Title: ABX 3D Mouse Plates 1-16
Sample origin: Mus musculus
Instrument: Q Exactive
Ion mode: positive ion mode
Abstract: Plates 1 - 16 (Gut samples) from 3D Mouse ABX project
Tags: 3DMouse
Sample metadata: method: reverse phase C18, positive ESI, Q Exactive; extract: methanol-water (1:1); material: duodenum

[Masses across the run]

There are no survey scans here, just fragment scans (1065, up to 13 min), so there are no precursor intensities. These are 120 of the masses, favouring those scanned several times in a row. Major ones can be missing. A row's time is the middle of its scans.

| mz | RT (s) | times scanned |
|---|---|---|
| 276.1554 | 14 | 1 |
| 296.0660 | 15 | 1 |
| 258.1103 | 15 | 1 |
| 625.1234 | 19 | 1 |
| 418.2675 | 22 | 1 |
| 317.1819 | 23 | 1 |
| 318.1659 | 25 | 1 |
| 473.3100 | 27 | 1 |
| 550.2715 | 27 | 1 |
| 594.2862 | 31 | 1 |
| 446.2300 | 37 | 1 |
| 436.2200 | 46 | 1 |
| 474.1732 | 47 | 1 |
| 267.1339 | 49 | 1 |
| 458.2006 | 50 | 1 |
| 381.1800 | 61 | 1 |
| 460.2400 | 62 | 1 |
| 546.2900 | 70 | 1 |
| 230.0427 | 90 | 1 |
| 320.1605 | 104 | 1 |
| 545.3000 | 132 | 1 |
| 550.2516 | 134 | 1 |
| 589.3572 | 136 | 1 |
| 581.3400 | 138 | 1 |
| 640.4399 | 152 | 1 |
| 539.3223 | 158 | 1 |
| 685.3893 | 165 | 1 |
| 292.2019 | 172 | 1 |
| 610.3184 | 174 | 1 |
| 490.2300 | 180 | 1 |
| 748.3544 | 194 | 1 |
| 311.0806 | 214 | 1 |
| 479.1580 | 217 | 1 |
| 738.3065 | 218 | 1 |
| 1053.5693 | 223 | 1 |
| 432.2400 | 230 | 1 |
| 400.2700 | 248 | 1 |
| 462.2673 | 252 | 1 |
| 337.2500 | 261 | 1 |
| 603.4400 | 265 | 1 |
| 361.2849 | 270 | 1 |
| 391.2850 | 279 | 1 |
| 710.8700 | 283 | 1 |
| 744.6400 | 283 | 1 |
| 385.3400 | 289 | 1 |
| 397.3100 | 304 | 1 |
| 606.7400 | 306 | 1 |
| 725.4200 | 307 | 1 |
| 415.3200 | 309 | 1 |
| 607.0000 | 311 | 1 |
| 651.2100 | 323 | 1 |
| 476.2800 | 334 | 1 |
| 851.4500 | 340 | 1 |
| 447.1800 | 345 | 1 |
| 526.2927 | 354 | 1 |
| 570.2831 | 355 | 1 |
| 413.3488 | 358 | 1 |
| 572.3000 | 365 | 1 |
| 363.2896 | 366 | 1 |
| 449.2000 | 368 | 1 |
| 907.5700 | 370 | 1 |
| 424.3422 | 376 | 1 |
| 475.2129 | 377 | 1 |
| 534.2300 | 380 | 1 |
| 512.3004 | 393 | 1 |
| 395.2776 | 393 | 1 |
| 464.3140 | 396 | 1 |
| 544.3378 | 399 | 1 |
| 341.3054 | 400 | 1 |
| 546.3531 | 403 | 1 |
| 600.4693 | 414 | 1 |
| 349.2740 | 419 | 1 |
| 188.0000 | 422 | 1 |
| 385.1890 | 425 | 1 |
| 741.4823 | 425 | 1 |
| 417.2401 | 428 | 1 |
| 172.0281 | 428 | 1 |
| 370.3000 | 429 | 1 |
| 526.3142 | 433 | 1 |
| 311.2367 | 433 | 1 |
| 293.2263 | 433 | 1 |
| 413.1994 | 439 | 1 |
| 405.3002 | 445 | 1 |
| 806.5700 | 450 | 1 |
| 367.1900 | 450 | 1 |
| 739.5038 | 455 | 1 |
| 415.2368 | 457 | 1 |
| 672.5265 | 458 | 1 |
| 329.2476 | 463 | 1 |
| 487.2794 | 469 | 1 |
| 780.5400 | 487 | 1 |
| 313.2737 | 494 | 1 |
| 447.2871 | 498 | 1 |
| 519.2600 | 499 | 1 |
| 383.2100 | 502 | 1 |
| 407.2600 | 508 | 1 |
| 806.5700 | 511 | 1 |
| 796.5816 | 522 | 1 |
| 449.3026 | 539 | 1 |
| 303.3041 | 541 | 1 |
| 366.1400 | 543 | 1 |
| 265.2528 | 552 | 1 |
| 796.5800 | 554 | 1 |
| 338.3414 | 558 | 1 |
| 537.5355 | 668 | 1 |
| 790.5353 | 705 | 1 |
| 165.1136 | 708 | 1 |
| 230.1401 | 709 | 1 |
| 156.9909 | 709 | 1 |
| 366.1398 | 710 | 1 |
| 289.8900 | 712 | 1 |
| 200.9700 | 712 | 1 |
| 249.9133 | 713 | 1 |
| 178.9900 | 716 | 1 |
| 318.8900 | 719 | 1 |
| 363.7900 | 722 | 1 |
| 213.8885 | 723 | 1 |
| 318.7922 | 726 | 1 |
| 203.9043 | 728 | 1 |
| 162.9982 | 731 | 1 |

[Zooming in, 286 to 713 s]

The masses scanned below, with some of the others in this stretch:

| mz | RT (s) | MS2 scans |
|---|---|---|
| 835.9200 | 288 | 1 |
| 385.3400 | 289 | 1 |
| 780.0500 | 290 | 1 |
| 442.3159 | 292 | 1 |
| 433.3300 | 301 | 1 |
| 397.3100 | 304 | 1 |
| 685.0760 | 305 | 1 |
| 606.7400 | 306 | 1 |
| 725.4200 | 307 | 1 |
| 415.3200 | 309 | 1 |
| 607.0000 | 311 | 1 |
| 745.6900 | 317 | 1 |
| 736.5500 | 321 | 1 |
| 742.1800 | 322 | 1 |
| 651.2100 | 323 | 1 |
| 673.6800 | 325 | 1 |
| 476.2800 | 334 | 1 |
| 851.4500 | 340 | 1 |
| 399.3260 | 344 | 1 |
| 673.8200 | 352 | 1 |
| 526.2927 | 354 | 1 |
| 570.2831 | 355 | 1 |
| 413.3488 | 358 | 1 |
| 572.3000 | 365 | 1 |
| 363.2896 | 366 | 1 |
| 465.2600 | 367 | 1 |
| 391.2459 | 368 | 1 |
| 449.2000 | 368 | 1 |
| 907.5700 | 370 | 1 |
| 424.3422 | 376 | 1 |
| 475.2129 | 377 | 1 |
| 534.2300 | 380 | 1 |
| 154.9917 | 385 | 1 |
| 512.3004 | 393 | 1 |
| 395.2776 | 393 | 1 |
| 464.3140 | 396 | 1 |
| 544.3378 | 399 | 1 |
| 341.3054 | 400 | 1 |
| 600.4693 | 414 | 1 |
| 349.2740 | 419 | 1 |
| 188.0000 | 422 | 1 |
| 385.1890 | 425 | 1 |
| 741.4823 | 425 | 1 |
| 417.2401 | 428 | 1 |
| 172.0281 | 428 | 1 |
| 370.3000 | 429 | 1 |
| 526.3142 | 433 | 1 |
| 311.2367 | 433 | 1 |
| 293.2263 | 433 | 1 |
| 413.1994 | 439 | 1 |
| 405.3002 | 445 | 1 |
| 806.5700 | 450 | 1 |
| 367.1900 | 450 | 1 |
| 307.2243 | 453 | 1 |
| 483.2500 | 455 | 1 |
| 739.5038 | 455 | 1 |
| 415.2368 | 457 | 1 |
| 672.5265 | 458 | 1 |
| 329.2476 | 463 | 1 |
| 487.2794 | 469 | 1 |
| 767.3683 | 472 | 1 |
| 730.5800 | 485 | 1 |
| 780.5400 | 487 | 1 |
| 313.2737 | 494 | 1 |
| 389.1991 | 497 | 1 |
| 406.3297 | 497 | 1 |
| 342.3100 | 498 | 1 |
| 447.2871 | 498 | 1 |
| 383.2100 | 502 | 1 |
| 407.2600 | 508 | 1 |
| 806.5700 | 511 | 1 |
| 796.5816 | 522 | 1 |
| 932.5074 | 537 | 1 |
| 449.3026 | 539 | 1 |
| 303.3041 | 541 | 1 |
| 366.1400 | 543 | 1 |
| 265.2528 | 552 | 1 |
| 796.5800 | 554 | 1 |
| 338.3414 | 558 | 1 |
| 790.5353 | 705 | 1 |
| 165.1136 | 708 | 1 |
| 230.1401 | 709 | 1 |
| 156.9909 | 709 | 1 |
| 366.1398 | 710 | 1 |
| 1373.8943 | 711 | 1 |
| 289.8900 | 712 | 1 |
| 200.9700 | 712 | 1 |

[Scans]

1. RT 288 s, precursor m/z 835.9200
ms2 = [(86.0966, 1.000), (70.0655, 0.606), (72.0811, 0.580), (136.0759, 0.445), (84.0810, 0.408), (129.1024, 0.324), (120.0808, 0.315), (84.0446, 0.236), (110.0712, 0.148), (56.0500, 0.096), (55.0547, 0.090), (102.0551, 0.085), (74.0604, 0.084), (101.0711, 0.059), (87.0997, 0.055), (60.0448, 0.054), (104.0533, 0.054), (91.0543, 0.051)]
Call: Fragments with one fitting formula: 136.0759 C8H10NO+, 129.1024 C6H13N2O+, 120.0808 C8H10N+, 110.0712 C5H8N3+, 102.0551 C4H8NO2+, 101.0711 C4H9N2O+, 91.0543 C7H7+, 86.0966 C5H12N+, 84.0810 C5H10N+, 84.0446 C4H6NO+, 74.0604 C3H8NO+, 72.0811 C4H10N+, 70.0655 C4H8N+, 60.0448 C2H6NO+, 56.0500 C3H6N+, 55.0547 C4H7+. Possible markers: 136.0759 (tyrosine immonium), 120.0808 (phenylalanine immonium), 86.0966 (leucine or isoleucine immonium). Formula: undetermined. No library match.

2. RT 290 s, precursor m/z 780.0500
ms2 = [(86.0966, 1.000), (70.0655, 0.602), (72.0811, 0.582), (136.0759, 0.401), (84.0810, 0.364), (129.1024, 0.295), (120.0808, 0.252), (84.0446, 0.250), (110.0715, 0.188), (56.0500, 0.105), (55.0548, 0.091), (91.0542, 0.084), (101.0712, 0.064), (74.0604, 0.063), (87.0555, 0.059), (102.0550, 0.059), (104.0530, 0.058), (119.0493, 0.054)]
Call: Fragments with one fitting formula: 136.0759 C8H10NO+, 129.1024 C6H13N2O+, 120.0808 C8H10N+, 110.0715 C5H8N3+, 102.0550 C4H8NO2+, 101.0712 C4H9N2O+, 91.0542 C7H7+, 87.0555 C3H7N2O+, 86.0966 C5H12N+, 84.0810 C5H10N+, 84.0446 C4H6NO+, 74.0604 C3H8NO+, 72.0811 C4H10N+, 70.0655 C4H8N+, 56.0500 C3H6N+, 55.0548 C4H7+. Possible markers: 136.0759 (tyrosine immonium), 120.0808 (phenylalanine immonium), 110.0715 (histidine immonium). Formula: undetermined. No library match.

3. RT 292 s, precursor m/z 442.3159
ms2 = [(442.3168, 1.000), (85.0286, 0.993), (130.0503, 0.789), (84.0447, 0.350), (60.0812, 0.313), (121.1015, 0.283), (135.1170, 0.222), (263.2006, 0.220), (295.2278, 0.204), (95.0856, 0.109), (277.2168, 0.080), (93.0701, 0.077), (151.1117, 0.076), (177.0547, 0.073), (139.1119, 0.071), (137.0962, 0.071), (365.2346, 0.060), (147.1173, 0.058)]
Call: [M+H]+ of CAR 17:2;O2, C24H43NO6 (rule-based lipid annotation). The places of the oxygens and of any double bond are not determined.
Assigned peaks:
- 60.0812 = C3H10N+
- 84.0447 = C4H6NO+
- 85.0286 = C4H5O2+
- 93.0701 = C7H9+
- 95.0856 = C7H11+
- 121.1015 = C9H13+
- 130.0503 = C5H8NO3+
- 135.1170 = C10H15+
- 137.0962 = C9H13O+
- 139.1119 = C9H15O+
- 147.1173 = C11H15+
- 151.1117 = C10H15O+
- 177.0547 = C10H9O3+
- 263.2006 = C17H27O2+
- 277.2168 = C18H29O2+
- 295.2278 = C18H31O3+
- 442.3168 = C24H44NO6+ precursor

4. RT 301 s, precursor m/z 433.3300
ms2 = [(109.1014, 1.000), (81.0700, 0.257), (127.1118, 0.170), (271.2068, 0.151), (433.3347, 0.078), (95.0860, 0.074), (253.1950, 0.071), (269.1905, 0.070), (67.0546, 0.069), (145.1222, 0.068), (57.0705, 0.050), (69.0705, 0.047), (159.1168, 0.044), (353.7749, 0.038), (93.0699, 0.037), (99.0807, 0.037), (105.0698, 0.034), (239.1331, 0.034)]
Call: Composition C27H45O4+; not identified further.
Assigned peaks:
- 57.0705 = C4H9+
- 67.0546 = C5H7+
- 69.0705 = C5H9+
- 81.0700 = C6H9+
- 95.0860 = C7H11+
- 109.1014 = C8H13+
- 127.1118 = C8H15O+
- 145.1222 = C8H17O2+
- 159.1168 = C12H15+
- 271.2068 = C19H27O+
- 433.3347 = C27H45O4+ precursor
Chance of each structure for C27H44O4 [M+H]+:
- C=C1CCC(O)CC1=CC=C1CCCC2(C)C1CCC2(O)C(C)(O)CCC(O)C(C)C 6%
- C=C1CCC(O)CC1=CC=C1CCCC2(C)C1CCC2(O)C(C)(O)CC(O)CC(C)C 6%
- C=C1C(=CC=C2CCCC3(C)C2CCC3C(C)C(O)CCC(C)(C)O)CC(O)CC1O 4%
- C=C1CCC(O)CC1=CC=C1CCCC2(C)C1CCC2(O)C(C)(O)CCCC(C)(C)O 3%
- none of these 81%

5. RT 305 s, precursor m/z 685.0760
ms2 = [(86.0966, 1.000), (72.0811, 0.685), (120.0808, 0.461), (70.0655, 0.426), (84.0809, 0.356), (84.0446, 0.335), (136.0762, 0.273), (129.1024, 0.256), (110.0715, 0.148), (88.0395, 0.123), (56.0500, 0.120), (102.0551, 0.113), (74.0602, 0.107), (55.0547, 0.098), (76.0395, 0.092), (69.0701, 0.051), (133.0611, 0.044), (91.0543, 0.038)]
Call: Fragments with one fitting formula: 136.0762 C8H10NO+, 129.1024 C6H13N2O+, 120.0808 C8H10N+, 110.0715 C5H8N3+, 102.0551 C4H8NO2+, 88.0395 C3H6NO2+, 86.0966 C5H12N+, 84.0809 C5H10N+, 84.0446 C4H6NO+, 76.0395 C2H6NO2+, 74.0602 C3H8NO+, 72.0811 C4H10N+, 70.0655 C4H8N+, 69.0701 C5H9+, 56.0500 C3H6N+, 55.0547 C4H7+. Possible markers: 136.0762 (tyrosine immonium), 120.0808 (phenylalanine immonium), 86.0966 (leucine or isoleucine immonium). Formula: undetermined. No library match.

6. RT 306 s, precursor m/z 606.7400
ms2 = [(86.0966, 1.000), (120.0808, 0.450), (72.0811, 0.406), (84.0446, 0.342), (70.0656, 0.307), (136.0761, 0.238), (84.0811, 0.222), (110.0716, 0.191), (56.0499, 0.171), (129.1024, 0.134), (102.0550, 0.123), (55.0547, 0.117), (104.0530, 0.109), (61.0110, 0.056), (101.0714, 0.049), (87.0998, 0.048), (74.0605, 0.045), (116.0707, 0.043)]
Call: Fragments with one fitting formula: 136.0761 C8H10NO+, 129.1024 C6H13N2O+, 120.0808 C8H10N+, 110.0716 C5H8N3+, 102.0550 C4H8NO2+, 86.0966 C5H12N+, 84.0811 C5H10N+, 84.0446 C4H6NO+, 72.0811 C4H10N+, 70.0656 C4H8N+, 56.0499 C3H6N+, 55.0547 C4H7+. Possible markers: 136.0761 (tyrosine immonium), 120.0808 (phenylalanine immonium), 110.0716 (histidine immonium). Formula: undetermined. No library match.

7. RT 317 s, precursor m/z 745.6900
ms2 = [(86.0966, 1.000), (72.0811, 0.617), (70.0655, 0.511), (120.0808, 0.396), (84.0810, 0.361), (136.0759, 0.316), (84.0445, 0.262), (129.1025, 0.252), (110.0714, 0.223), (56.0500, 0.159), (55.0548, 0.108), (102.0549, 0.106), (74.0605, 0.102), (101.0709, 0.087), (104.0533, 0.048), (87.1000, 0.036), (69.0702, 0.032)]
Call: Fragments with one fitting formula: 136.0759 C8H10NO+, 129.1025 C6H13N2O+, 120.0808 C8H10N+, 110.0714 C5H8N3+, 102.0549 C4H8NO2+, 101.0709 C4H9N2O+, 86.0966 C5H12N+, 84.0810 C5H10N+, 84.0445 C4H6NO+, 74.0605 C3H8NO+, 72.0811 C4H10N+, 70.0655 C4H8N+, 56.0500 C3H6N+, 55.0548 C4H7+. Possible markers: 136.0759 (tyrosine immonium), 120.0808 (phenylalanine immonium), 110.0714 (histidine immonium). Formula: undetermined. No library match.

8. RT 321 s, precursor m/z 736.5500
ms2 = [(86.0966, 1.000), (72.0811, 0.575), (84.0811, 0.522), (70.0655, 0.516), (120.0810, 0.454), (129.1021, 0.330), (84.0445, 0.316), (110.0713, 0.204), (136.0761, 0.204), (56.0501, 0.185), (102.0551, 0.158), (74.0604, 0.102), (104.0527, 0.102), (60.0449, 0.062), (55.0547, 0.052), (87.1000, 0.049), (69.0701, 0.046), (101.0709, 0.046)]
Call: Fragments with one fitting formula: 136.0761 C8H10NO+, 120.0810 C8H10N+, 110.0713 C5H8N3+, 102.0551 C4H8NO2+, 86.0966 C5H12N+, 84.0811 C5H10N+, 84.0445 C4H6NO+, 74.0604 C3H8NO+, 72.0811 C4H10N+, 70.0655 C4H8N+, 60.0449 C2H6NO+, 56.0501 C3H6N+, 55.0547 C4H7+. Possible markers: 136.0761 (tyrosine immonium), 120.0810 (phenylalanine immonium), 110.0713 (histidine immonium). Formula candidates: C41H74N3O8+, score 0.16. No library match.

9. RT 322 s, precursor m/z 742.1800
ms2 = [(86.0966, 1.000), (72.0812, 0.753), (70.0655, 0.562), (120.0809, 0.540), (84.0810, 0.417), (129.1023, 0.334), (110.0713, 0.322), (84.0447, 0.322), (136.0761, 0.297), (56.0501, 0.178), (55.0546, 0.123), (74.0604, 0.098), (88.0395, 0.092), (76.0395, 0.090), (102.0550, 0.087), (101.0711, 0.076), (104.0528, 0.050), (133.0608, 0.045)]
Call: Formula C23H39N3O22S ([M+H]+), rings plus double bonds: 6. No structure assigned.
Assigned peaks:
- 55.0546 = C4H7+
- 56.0501 = C3H6N+
- 70.0655 = C4H8N+
- 72.0812 = C4H10N+
- 74.0604 = C3H8NO+
- 76.0395 = C2H6NO2+
- 84.0447 = C4H6NO+
- 84.0810 = C5H10N+
- 86.0966 = C5H12N+
- 88.0395 = C3H6NO2+
- 101.0711 = C4H9N2O+
- 102.0550 = C4H8NO2+
- 104.0528 = C4H10NS+
- 110.0713 = C5H8N3+
- 120.0809 = C8H10N+
- 129.1023 = C6H13N2O+
- 133.0608 = C4H9N2O3+
- 136.0761 = C8H10NO+

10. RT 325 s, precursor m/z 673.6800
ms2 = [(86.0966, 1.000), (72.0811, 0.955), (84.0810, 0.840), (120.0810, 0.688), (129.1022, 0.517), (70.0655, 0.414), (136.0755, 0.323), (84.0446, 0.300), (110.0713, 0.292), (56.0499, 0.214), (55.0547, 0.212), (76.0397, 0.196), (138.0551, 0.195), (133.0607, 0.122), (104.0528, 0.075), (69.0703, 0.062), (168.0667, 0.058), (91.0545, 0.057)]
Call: Fragments with one fitting formula: 138.0551 C7H8NO2+, 129.1022 C6H13N2O+, 120.0810 C8H10N+, 110.0713 C5H8N3+, 91.0545 C7H7+, 86.0966 C5H12N+, 84.0810 C5H10N+, 84.0446 C4H6NO+, 76.0397 C2H6NO2+, 72.0811 C4H10N+, 70.0655 C4H8N+, 69.0703 C5H9+, 56.0499 C3H6N+, 55.0547 C4H7+. Possible markers: 120.0810 (phenylalanine immonium), 110.0713 (histidine immonium), 86.0966 (leucine or isoleucine immonium). Formula: undetermined. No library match.

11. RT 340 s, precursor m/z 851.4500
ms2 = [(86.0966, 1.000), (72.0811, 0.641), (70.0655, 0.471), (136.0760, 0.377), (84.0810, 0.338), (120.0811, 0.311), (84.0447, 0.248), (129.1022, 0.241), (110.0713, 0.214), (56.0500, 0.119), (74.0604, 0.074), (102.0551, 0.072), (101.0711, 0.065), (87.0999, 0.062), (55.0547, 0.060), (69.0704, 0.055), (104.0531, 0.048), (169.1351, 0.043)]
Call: Fragments with one fitting formula: 136.0760 C8H10NO+, 120.0811 C8H10N+, 110.0713 C5H8N3+, 102.0551 C4H8NO2+, 101.0711 C4H9N2O+, 86.0966 C5H12N+, 84.0810 C5H10N+, 84.0447 C4H6NO+, 74.0604 C3H8NO+, 72.0811 C4H10N+, 70.0655 C4H8N+, 69.0704 C5H9+, 56.0500 C3H6N+, 55.0547 C4H7+. Possible markers: 136.0760 (tyrosine immonium), 120.0811 (phenylalanine immonium), 110.0713 (histidine immonium). Formula: undetermined. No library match.

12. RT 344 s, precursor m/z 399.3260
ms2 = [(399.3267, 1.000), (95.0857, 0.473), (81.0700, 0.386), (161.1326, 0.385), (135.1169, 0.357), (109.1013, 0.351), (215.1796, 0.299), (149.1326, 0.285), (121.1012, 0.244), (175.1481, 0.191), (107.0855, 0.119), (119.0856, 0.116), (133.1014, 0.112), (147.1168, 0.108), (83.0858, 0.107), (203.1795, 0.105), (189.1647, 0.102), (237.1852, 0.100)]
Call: Ion C27H43O2+, likely [M+H-2H2O]+ of C27H46O4; structure open.
Assigned peaks:
- 81.0700 = C6H9+
- 83.0858 = C6H11+
- 95.0857 = C7H11+
- 107.0855 = C8H11+
- 109.1013 = C8H13+
- 119.0856 = C9H11+
- 121.1012 = C9H13+
- 133.1014 = C10H13+
- 135.1169 = C10H15+
- 147.1168 = C11H15+
- 149.1326 = C11H17+
- 161.1326 = C12H17+
- 175.1481 = C13H19+
- 189.1647 = C14H21+
- 203.1795 = C15H23+
- 215.1796 = C16H23+
- 237.1852 = C15H25O2+
- 399.3267 = C27H43O2+ precursor
Chance of each structure:
- 3beta,7beta-Dihydroxy-5beta-cholestan-26-oic acid, CC(CCCC(C)C1CCC2C3C(O)CC4CC(O)CCC4(C)C3CCC12C)C(=O)O as [M+H-2H2O]+ 10%
- 3-hydroxy-5-cholestenoic acid, CC(CCCC(C)C1CCC2C3CC=C4CC(O)CCC4(C)C3CCC12C)C(=O)O as [M+H-H2O]+ 10%
- none of these 80%

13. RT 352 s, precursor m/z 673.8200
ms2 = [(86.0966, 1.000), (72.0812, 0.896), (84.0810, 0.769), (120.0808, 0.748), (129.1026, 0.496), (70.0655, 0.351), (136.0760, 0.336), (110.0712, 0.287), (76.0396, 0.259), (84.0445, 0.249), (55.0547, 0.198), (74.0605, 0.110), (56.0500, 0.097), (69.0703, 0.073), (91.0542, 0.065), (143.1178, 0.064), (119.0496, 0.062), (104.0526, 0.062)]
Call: Fragments with one fitting formula: 136.0760 C8H10NO+, 129.1026 C6H13N2O+, 120.0808 C8H10N+, 110.0712 C5H8N3+, 91.0542 C7H7+, 86.0966 C5H12N+, 84.0810 C5H10N+, 84.0445 C4H6NO+, 76.0396 C2H6NO2+, 74.0605 C3H8NO+, 72.0812 C4H10N+, 70.0655 C4H8N+, 69.0703 C5H9+, 56.0500 C3H6N+, 55.0547 C4H7+. Possible markers: 136.0760 (tyrosine immonium), 120.0808 (phenylalanine immonium), 110.0712 (histidine immonium). Formula: undetermined. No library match.

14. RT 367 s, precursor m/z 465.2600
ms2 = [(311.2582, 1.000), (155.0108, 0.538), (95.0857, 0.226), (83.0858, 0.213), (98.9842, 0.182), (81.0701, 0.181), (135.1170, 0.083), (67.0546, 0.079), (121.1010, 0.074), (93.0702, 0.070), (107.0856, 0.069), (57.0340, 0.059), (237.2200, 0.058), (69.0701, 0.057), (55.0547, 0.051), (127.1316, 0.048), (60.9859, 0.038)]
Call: A weak lead: LPG 16:1, C22H43O9P, [M+H-H2O]+.
Assigned peaks:
- 55.0547 = C4H7+
- 57.0340 = C3H5O+
- 67.0546 = C5H7+
- 69.0701 = C5H9+
- 81.0701 = C6H9+
- 83.0858 = C6H11+
- 93.0702 = C7H9+
- 95.0857 = C7H11+
- 98.9842 = H4O4P+
- 107.0856 = C8H11+
- 121.1010 = C9H13+
- 135.1170 = C10H15+
- 155.0108 = C3H8O5P+
- 311.2582 = C19H35O3+

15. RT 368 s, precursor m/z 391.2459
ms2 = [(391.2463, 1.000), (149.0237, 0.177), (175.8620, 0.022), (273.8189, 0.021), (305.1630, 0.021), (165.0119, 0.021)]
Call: Ion C21H36NaO5+, likely [M+Na]+ of C21H36O5; structure open.
Assigned peaks:
- 149.0237 = C8H5O3+
- 391.2463 = C21H36NaO5+ precursor
Chance of each structure for C21H36O5 [M+Na]+:
- CCCCCCCc1ccc(OCCOCCOCCOCCO)cc1 (in silico) 11%
- OCCCCCCCCCc1ccc(OCCOCCOCCO)cc1 (in silico) 7%
- none of these 82%

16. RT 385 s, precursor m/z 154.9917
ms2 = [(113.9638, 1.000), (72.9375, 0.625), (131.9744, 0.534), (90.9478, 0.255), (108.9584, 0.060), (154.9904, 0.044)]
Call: Likely inorganic or metal-containing ion.

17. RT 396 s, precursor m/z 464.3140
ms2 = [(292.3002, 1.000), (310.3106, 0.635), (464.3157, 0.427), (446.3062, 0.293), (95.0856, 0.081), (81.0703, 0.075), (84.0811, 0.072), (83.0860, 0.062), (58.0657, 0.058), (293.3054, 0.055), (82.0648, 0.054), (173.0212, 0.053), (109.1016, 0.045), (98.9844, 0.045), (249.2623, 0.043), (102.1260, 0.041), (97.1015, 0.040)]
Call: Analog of LPE O-16:1; mass difference +26.0157, +C2H2. (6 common, 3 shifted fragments) Ion C23H47NO6P+, neutral C23H46NO6P. Most simply C2H2 more (two carbons and a double bond), position undetermined. The scaffold is a hypothesis.
Assigned peaks:
- 81.0703 = C6H9+
- 83.0860 = C6H11+
- 84.0811 = C5H10N+
- 95.0856 = C7H11+
- 97.1015 = C7H13+
- 98.9844 = H4O4P+
- 109.1016 = C8H13+
- 292.3002 = C20H38N+
- 310.3106 = C20H40NO+
- 464.3157 = C23H47NO6P+ precursor

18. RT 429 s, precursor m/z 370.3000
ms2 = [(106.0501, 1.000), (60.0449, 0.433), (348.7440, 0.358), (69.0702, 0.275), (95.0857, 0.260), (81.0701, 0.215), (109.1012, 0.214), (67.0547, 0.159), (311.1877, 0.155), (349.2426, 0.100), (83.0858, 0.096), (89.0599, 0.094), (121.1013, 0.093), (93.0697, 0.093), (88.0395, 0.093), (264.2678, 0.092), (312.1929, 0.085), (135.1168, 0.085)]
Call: Fragments with one fitting formula: 135.1168 C10H15+, 121.1013 C9H13+, 109.1012 C8H13+, 106.0501 C3H8NO3+, 95.0857 C7H11+, 93.0697 C7H9+, 89.0599 C4H9O2+, 88.0395 C3H6NO2+, 83.0858 C6H11+, 81.0701 C6H9+, 69.0702 C5H9+, 67.0547 C5H7+, 60.0449 C2H6NO+. Formula: undetermined. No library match.

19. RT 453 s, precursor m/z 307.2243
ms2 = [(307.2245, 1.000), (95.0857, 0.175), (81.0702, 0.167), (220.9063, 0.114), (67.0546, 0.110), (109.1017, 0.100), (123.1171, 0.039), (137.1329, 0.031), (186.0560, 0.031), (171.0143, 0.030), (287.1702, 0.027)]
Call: Composition C17H32NaO3+; not identified further. This ion alone may not settle the call.
Assigned peaks:
- 67.0546 = C5H7+
- 81.0702 = C6H9+
- 95.0857 = C7H11+
- 109.1017 = C8H13+
- 123.1171 = C9H15+
- 137.1329 = C10H17+
- 307.2245 = C17H32NaO3+ precursor

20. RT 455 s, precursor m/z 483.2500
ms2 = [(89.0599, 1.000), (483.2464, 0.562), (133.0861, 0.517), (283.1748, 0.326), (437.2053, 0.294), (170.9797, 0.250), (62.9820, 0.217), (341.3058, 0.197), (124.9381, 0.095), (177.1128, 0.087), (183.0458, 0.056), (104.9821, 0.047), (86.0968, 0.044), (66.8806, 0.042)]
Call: Fragments with one fitting formula: 133.0861 C6H13O3+, 89.0599 C4H9O2+. Possible markers: 133.0861 (polyethylene glycol unit), 89.0599 (polyethylene glycol unit). Formula candidates: C23H41NaO7P+, score 0.09. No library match.

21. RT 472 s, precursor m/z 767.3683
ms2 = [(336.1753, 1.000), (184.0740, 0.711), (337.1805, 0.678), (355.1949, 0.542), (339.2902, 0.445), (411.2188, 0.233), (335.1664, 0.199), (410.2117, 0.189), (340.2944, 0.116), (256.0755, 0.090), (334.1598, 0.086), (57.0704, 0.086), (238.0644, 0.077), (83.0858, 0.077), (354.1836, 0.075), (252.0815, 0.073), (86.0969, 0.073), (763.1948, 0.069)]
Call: Fragments with one fitting formula: 86.0969 C5H12N+, 83.0858 C6H11+, 57.0704 C4H9+. Formula: undetermined. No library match.

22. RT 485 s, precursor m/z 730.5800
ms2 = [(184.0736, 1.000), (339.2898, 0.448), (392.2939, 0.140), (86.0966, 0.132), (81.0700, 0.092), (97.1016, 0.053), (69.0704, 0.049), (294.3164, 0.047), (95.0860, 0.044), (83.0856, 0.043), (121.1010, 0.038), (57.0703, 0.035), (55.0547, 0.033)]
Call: Fragments with one fitting formula: 97.1016 C7H13+, 86.0966 C5H12N+, 81.0700 C6H9+. Formula: undetermined. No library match.

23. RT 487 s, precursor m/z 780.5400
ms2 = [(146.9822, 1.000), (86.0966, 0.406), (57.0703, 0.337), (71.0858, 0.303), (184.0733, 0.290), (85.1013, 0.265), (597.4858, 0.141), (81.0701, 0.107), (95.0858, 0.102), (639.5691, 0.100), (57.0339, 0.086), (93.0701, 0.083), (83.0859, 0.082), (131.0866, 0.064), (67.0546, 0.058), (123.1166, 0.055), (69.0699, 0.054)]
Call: Fragments with one fitting formula: 123.1166 C9H15+, 95.0858 C7H11+, 93.0701 C7H9+, 86.0966 C5H12N+, 85.1013 C6H13+, 83.0859 C6H11+, 81.0701 C6H9+, 71.0858 C5H11+, 69.0699 C5H9+, 67.0546 C5H7+, 57.0703 C4H9+, 57.0339 C3H5O+. Formula: undetermined. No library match.

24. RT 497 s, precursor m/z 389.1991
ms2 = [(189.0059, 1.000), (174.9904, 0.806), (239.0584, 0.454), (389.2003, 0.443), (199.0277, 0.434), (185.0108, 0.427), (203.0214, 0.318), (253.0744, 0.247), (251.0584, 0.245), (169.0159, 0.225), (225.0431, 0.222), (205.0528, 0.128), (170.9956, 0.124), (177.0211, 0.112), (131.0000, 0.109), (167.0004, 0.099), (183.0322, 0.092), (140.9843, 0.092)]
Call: Likely metal adduct ion.

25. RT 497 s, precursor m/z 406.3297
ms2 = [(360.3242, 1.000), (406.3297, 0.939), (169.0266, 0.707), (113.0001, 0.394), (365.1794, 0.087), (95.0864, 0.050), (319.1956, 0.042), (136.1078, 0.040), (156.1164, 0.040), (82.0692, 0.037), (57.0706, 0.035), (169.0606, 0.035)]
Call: Tentative composition C23H45NNaO3+. This scan alone may not settle the call.
Assigned peaks:
- 95.0864 = C7H11+
- 360.3242 = C22H43NNaO+ loss of CH2O2
- 406.3297 = C23H45NNaO3+ precursor

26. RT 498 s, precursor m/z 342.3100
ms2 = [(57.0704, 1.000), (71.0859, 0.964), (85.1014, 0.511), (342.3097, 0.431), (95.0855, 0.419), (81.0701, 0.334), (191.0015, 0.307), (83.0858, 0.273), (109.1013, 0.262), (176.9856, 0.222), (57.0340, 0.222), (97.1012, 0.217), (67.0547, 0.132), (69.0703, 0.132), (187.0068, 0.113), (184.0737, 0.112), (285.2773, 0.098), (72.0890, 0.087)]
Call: Tentative composition C21H41O3+. What was isolated is the M+1 isotope of that ion.

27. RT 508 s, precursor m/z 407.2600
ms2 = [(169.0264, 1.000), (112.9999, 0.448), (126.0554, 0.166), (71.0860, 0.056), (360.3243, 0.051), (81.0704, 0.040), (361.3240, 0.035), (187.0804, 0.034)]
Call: Fragments with one fitting formula: 126.0554 C6H8NO2+, 71.0860 C5H11+. Formula: undetermined. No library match.

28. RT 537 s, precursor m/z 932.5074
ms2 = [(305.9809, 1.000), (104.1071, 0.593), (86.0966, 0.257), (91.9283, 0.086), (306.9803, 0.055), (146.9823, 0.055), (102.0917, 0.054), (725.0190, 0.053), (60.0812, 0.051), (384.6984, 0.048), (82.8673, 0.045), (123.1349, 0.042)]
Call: Fragments with one fitting formula: 104.1071 C5H14NO+, 102.0917 C5H12NO+, 86.0966 C5H12N+, 60.0812 C3H10N+. Possible markers: 104.1071 (choline), 86.0966 (leucine or isoleucine immonium). Formula: undetermined. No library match.

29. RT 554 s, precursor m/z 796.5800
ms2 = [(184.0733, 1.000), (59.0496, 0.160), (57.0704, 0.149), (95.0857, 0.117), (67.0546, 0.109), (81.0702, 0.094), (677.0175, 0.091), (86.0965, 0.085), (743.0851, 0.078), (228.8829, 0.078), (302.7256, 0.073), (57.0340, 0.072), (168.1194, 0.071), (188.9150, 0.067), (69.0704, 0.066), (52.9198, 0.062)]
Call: Fragments with one fitting formula: 95.0857 C7H11+, 86.0965 C5H12N+, 81.0702 C6H9+, 69.0704 C5H9+, 67.0546 C5H7+, 59.0496 C3H7O+, 57.0704 C4H9+, 57.0340 C3H5O+. Formula: undetermined. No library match.

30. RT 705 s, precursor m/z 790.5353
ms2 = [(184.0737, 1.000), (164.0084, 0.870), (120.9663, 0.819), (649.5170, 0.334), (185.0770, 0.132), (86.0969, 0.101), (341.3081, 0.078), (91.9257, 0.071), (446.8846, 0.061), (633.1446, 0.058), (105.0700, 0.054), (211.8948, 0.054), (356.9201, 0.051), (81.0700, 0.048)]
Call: Tentative composition C43H78NNaO8P+.
Assigned peaks:
- 81.0700 = C6H9+
- 86.0969 = C5H12N+
- 105.0700 = C8H9+
- 164.0084 = C2H8NNaO4P+
- 649.5170 = C41H70NaO4+

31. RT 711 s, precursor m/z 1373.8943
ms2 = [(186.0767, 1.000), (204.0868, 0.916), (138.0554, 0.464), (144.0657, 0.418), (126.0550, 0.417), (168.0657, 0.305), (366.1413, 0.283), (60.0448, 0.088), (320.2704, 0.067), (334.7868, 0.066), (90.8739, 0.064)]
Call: Fragments with one fitting formula: 168.0657 C8H10NO3+, 144.0657 C6H10NO3+, 138.0554 C7H8NO2+, 126.0550 C6H8NO2+, 60.0448 C2H6NO+. Formula: undetermined. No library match.

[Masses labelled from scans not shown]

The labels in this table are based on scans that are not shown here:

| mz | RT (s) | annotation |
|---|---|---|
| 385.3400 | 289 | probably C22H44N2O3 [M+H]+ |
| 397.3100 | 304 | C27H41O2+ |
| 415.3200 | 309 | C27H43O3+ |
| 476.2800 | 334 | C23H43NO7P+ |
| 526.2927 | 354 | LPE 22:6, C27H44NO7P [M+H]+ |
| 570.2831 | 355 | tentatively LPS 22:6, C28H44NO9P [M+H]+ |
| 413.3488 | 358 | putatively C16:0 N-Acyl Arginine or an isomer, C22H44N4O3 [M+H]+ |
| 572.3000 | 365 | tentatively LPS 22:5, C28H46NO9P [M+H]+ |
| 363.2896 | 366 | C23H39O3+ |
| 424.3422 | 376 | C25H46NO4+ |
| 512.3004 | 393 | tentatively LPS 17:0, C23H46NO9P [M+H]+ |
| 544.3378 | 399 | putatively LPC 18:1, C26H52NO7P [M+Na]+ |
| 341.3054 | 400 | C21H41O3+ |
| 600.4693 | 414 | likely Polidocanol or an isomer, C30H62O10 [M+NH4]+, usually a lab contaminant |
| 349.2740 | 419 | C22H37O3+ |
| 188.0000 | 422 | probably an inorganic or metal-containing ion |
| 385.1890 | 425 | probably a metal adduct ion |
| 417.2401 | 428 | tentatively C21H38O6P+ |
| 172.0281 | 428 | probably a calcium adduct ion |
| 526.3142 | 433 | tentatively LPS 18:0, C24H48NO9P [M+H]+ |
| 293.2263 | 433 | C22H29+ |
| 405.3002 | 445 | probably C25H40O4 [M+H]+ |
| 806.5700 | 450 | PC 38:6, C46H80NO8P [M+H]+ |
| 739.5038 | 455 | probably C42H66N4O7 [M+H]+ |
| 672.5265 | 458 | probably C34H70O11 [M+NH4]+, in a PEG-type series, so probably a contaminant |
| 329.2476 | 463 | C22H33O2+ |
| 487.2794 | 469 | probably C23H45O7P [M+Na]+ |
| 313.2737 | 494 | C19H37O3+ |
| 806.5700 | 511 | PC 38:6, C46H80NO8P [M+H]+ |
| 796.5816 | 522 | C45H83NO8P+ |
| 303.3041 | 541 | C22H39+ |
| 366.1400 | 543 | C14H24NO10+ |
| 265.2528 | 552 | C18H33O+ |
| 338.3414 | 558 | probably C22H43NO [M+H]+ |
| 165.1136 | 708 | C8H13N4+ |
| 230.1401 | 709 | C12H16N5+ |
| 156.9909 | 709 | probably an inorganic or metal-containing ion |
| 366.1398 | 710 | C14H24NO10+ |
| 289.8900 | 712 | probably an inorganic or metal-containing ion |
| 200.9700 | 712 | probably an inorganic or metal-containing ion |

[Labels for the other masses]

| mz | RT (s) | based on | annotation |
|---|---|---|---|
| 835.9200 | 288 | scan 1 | unlabelled |
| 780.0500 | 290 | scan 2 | unlabelled |
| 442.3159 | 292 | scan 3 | CAR 17:2;O2, C24H43NO6 [M+H]+ |
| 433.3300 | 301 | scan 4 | C27H45O4+ |
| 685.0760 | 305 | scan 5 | unlabelled |
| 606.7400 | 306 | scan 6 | unlabelled |
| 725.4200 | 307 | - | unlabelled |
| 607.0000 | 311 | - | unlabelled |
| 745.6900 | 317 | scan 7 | unlabelled |
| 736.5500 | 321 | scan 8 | unlabelled |
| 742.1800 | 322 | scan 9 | probably C23H39N3O22S [M+H]+ |
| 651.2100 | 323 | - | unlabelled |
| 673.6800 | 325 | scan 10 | unlabelled |
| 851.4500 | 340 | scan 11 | unlabelled |
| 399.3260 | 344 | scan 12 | probably C27H46O4 [M+H-2H2O]+ |
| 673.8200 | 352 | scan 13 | unlabelled |
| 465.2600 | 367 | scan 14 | tentatively LPG 16:1, C22H43O9P [M+H-H2O]+ |
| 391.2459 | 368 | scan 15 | probably C21H36O5 [M+Na]+ |
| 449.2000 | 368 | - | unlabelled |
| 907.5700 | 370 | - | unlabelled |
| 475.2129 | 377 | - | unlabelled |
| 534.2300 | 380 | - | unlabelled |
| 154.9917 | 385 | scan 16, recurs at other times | probably an inorganic or metal-containing ion (perhaps background, or a peak's tail) |
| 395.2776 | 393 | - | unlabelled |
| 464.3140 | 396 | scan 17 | C23H47NO6P+ |
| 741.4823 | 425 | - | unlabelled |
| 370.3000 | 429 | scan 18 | unlabelled |
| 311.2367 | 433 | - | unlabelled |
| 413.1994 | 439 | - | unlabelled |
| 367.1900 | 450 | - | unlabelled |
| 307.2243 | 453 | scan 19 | probably C17H32NaO3+ |
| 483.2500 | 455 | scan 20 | unlabelled |
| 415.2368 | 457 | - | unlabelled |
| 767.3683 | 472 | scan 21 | unlabelled |
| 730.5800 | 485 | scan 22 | unlabelled |
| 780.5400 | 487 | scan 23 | unlabelled |
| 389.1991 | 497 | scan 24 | probably a metal adduct ion |
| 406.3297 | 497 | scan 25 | tentatively C23H45NNaO3+ |
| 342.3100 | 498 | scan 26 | perhaps an isotope peak of C21H41O3+ |
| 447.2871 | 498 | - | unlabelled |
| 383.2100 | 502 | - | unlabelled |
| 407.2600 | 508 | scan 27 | unlabelled |
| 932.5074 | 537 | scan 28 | unlabelled |
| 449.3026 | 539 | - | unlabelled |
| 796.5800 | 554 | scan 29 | unlabelled |
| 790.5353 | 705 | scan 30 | tentatively C43H78NNaO8P+ |
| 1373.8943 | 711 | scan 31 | unlabelled |